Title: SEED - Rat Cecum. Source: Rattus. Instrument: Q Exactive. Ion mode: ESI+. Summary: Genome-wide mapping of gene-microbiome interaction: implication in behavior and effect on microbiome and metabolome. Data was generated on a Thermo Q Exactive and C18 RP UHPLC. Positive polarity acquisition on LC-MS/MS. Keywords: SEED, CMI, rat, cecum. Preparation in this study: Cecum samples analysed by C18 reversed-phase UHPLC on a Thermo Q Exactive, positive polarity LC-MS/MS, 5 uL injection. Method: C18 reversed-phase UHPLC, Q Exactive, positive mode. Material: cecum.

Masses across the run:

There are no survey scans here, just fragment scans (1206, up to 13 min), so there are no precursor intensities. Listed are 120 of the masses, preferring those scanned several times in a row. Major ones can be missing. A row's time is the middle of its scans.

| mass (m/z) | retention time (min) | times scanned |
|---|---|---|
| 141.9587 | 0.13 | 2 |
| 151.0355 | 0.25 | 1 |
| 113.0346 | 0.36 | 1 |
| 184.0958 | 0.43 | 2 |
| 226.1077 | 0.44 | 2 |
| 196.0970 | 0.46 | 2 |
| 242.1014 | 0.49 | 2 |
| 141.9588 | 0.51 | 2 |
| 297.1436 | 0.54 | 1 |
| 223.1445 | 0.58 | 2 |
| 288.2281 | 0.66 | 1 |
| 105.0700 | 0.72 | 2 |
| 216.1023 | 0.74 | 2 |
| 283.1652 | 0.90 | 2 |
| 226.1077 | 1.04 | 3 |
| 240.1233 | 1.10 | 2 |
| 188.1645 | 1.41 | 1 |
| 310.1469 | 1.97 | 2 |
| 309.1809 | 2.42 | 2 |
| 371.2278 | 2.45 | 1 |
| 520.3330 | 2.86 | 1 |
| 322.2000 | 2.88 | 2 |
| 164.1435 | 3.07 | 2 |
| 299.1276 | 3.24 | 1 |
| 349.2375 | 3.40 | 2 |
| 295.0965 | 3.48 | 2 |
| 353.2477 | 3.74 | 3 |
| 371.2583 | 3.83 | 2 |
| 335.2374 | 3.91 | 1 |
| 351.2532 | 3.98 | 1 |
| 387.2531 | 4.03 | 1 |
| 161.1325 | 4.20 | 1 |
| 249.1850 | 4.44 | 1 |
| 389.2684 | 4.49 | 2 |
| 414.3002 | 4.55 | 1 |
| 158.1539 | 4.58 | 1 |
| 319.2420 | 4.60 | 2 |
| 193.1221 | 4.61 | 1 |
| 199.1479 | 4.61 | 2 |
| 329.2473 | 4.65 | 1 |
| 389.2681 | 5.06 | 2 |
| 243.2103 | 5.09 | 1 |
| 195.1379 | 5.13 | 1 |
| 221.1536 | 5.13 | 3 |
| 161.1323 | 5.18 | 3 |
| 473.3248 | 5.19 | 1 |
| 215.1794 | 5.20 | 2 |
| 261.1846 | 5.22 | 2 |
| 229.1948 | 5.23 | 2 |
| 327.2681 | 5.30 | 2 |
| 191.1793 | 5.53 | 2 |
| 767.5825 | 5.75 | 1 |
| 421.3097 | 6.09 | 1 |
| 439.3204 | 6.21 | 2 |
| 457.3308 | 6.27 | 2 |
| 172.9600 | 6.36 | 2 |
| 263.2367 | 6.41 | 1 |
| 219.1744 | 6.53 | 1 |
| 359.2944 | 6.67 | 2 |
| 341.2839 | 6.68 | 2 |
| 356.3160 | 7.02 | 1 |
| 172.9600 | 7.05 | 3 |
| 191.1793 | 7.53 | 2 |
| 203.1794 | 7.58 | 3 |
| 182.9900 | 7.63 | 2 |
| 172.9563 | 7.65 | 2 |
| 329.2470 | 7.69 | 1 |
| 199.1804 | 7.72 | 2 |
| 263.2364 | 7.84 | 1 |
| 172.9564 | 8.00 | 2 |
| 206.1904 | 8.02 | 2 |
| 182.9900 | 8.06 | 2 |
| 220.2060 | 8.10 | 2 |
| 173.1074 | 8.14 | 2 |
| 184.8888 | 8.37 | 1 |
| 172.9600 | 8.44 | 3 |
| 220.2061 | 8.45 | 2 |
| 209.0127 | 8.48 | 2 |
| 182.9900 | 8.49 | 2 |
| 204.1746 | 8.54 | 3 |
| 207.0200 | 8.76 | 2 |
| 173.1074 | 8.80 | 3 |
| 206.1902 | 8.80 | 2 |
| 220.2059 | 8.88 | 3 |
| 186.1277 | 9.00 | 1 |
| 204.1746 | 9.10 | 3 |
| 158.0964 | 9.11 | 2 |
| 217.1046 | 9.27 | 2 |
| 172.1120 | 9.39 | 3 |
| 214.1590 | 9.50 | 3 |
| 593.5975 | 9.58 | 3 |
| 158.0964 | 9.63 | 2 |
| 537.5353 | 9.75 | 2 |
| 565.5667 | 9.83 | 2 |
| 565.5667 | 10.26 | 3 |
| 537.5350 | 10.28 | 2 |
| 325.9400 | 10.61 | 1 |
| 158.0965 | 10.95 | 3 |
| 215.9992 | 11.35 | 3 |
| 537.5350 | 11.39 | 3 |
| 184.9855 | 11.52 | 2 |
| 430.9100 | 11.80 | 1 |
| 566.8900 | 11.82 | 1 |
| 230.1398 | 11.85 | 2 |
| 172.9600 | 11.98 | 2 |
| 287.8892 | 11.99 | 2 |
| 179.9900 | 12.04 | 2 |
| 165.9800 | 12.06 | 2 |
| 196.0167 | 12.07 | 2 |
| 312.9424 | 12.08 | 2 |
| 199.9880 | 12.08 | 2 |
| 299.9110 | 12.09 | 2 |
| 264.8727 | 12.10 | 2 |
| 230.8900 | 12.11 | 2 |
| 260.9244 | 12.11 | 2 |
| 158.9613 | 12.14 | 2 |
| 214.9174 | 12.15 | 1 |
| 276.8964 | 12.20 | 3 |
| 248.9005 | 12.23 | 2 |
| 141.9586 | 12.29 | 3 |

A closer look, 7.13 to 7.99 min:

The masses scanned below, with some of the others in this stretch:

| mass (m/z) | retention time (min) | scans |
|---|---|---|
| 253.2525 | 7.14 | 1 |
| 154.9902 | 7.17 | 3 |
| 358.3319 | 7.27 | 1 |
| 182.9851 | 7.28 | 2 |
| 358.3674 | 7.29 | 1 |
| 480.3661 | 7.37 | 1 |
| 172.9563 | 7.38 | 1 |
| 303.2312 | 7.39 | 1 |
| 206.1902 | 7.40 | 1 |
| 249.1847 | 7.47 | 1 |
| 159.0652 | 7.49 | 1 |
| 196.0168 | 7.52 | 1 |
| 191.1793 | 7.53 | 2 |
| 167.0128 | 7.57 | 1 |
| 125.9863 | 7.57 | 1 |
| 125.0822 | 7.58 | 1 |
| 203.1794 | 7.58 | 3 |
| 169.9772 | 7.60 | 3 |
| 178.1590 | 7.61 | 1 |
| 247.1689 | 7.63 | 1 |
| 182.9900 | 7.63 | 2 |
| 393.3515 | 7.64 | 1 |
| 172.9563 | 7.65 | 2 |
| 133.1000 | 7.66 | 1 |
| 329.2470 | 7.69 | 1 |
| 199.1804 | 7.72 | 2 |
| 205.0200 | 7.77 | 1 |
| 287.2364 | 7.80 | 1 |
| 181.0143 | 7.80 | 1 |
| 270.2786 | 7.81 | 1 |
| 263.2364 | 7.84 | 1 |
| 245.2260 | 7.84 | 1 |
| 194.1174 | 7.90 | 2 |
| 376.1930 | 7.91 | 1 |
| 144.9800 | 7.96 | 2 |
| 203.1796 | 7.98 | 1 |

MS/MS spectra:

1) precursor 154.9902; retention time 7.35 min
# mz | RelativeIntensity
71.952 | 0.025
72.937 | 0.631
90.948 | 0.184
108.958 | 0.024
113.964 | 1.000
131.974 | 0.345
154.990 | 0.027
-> Likely inorganic or metal-containing ion. Estimated probability 0.80.

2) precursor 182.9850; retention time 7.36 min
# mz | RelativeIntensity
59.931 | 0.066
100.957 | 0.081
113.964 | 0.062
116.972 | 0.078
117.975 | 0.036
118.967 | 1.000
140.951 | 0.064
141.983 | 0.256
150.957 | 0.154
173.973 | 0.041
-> Likely inorganic or metal-containing ion. Estimated probability 0.80.

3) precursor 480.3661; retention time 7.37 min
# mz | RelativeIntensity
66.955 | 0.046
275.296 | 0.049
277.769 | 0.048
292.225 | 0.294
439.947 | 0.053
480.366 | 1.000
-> Best ion formula, uncertain: C26H51NNaO5+. Estimated probability 0.55.
Fragment ions:
- 480.366 = C26H51NNaO5+ precursor
- 292.225 = C16H31NNaO2+

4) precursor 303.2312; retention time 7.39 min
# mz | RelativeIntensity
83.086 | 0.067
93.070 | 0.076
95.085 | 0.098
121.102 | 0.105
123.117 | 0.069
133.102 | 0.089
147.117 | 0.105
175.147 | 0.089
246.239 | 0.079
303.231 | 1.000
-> C20H31O2+; most likely C20H30O2 as [M+H]+. No structure assigned. Estimated probability 0.81.
Fragment ions:
- 303.231 = C20H31O2+ precursor
- 175.147 = C13H19+
- 147.117 = C11H15+
- 133.102 = C10H13+
- 123.117 = C9H15+
- 121.102 = C9H13+
- 95.085 = C7H11+
- 93.070 = C7H9+
- 83.086 = C6H11+

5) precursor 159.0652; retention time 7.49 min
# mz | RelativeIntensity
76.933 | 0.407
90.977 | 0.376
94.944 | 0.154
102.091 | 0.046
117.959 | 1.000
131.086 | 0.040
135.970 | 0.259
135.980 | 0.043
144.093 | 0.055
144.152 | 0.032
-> Likely inorganic or metal-containing ion. This scan alone may not settle the call. Estimated probability 0.78.

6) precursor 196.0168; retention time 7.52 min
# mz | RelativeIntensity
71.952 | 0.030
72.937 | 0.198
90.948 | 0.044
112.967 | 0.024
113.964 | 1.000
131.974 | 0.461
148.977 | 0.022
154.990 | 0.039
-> Likely inorganic or metal-containing ion. Estimated probability 0.80.

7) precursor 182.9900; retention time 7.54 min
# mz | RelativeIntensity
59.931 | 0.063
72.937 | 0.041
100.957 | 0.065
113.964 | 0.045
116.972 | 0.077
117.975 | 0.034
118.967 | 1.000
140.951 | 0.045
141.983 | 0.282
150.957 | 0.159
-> Likely inorganic or metal-containing ion. Estimated probability 0.80.

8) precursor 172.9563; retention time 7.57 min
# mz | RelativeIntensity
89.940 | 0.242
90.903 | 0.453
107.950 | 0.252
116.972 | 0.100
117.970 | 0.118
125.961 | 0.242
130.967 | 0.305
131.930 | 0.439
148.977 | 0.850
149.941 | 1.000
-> Likely inorganic or metal-containing ion. Estimated probability 0.80.

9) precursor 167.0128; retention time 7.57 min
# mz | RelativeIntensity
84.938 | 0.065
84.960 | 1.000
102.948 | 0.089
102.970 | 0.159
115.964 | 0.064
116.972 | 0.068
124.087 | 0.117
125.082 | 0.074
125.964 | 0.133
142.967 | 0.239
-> Likely inorganic or metal-containing ion. Estimated probability 0.80.

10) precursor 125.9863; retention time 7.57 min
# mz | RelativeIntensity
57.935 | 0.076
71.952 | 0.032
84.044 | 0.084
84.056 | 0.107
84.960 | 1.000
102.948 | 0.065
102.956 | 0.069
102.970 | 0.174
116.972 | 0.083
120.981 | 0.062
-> Likely calcium adduct ion: CaC3H4NO2+. Estimated probability 0.65.

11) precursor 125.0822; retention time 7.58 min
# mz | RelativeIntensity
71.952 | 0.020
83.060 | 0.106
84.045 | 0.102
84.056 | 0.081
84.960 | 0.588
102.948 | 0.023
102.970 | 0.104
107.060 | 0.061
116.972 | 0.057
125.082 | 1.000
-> Low-mass fragments fit 84.056 C3H6N3+, 84.045 C4H6NO+, 83.060 C4H7N2+. Possible markers: 84.045 (glutamate or glutamine fragment).

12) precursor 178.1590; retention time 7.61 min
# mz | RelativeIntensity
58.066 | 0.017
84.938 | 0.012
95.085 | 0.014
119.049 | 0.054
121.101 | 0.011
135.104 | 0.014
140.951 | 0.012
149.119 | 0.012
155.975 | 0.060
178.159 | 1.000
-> Composition C12H20N+; not identified further.

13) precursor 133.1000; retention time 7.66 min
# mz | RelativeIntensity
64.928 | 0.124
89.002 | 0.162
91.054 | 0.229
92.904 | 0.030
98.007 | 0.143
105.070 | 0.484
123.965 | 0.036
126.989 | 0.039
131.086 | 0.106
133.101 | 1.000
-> Precursor loses C2H4 to 105.070, C3H6 to 91.054. Low-mass fragments fit 131.086 C10H11+, 105.070 C8H9+, 91.054 C7H7+. Possible markers: 91.054 (benzyl or tropylium).

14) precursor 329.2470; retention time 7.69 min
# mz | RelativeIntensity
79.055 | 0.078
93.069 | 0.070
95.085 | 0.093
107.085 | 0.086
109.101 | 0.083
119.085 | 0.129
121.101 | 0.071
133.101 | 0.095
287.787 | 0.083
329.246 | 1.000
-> A weak lead: FA 22:5;O, C22H34O3, [M+H-H2O]+. Estimated probability 0.59.
Fragment ions:
- 329.246 = C22H33O2+ precursor
- 133.101 = C10H13+
- 121.101 = C9H13+
- 119.085 = C9H11+
- 109.101 = C8H13+
- 107.085 = C8H11+
- 95.085 = C7H11+
- 93.069 = C7H9+
- 79.055 = C6H7+

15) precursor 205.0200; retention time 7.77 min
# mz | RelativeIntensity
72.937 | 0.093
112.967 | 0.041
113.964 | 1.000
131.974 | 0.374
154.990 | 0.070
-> Likely inorganic or metal-containing ion. Estimated probability 0.80.

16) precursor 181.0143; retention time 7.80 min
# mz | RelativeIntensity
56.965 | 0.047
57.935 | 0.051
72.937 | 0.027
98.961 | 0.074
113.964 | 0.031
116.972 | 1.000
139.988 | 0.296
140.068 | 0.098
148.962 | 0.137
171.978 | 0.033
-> Likely inorganic or metal-containing ion. Estimated probability 0.80.

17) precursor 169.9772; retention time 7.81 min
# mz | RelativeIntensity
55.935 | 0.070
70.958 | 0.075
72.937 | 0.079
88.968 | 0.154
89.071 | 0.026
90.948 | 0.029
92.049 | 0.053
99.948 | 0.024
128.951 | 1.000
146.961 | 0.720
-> Likely inorganic or metal-containing ion. Estimated probability 0.80.

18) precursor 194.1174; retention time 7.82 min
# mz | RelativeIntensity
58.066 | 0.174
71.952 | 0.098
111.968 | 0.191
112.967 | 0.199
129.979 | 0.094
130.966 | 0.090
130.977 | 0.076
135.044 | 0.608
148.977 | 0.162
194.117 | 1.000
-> C11H16NO2+; most likely C11H16NO2 as [M]+. No structure assigned.

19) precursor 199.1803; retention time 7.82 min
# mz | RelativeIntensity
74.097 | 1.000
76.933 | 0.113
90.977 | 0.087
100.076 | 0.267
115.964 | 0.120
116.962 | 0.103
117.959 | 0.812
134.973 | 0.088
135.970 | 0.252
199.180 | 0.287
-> C11H23N2O+; most likely C11H22N2O as [M+H]+. No structure assigned.

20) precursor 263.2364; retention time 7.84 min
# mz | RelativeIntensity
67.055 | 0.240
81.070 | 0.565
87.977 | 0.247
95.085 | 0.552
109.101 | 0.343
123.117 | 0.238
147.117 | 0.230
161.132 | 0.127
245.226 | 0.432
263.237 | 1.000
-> Composition C18H31O+; not identified further. Estimated probability 1.00. Class: Fatty Acyls.
Fragment ions:
- 263.237 = C18H31O+ precursor
- 245.226 = C18H29+ (loss of H2O)
- 161.132 = C12H17+
- 147.117 = C11H15+
- 123.117 = C9H15+
- 109.101 = C8H13+
- 95.085 = C7H11+
- 81.070 = C6H9+
- 67.055 = C5H7+

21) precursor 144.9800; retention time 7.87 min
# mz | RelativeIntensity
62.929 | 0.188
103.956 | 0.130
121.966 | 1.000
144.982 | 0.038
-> Likely inorganic or metal-containing ion. This scan alone may not settle the call. Estimated probability 0.78.

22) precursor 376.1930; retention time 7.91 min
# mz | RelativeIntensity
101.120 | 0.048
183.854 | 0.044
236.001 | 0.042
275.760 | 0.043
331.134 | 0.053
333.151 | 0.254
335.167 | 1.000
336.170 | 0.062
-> Candidate ion formulas, none certain: C21H30NO3S+, score 0.14.

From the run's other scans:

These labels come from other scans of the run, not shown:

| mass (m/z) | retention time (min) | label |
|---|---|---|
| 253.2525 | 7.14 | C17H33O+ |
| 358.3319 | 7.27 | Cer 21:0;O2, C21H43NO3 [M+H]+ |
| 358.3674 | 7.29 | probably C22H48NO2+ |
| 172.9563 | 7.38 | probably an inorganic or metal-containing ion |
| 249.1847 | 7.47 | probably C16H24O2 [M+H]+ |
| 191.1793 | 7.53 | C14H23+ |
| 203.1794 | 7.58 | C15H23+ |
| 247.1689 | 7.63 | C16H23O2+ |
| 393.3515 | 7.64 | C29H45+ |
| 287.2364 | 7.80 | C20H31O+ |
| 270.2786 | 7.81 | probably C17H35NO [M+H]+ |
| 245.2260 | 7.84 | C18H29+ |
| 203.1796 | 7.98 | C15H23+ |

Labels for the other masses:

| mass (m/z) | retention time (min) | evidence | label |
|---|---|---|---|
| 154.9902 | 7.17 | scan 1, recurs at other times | probably an inorganic or metal-containing ion (perhaps background, or a peak's tail) |
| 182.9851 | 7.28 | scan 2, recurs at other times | probably an inorganic or metal-containing ion (perhaps background, or a peak's tail) |
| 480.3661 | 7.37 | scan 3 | tentatively C26H51NNaO5+ |
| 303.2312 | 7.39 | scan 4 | probably C20H30O2 [M+H]+ |
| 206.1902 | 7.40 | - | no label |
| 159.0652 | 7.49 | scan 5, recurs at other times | probably an inorganic or metal-containing ion (perhaps background, or a peak's tail) |
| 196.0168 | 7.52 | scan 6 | probably an inorganic or metal-containing ion |
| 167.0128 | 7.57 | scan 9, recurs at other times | probably an inorganic or metal-containing ion (perhaps background, or a peak's tail) |
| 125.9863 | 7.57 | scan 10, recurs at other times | probably a calcium adduct ion (perhaps background, or a peak's tail) |
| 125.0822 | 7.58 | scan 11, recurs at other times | no label (perhaps background, or a peak's tail) |
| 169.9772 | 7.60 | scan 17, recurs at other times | probably an inorganic or metal-containing ion (perhaps background, or a peak's tail) |
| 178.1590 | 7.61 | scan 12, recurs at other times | probably C12H20N+ (perhaps background, or a peak's tail) |
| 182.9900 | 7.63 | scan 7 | probably an inorganic or metal-containing ion |
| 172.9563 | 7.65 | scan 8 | probably an inorganic or metal-containing ion |
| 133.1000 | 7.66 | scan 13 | no label |
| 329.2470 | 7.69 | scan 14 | tentatively FA 22:5;O, C22H34O3 [M+H-H2O]+ |
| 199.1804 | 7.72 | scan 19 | probably C11H22N2O [M+H]+ |
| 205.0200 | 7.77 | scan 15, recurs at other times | probably an inorganic or metal-containing ion (perhaps background, or a peak's tail) |
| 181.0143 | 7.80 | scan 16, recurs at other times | probably an inorganic or metal-containing ion (perhaps background, or a peak's tail) |
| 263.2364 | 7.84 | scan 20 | C18H31O+ |
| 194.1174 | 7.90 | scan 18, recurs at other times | probably C11H16NO2 [M]+ (perhaps background, or a peak's tail) |
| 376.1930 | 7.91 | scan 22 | no label |
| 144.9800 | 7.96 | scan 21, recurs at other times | probably an inorganic or metal-containing ion (perhaps background, or a peak's tail) |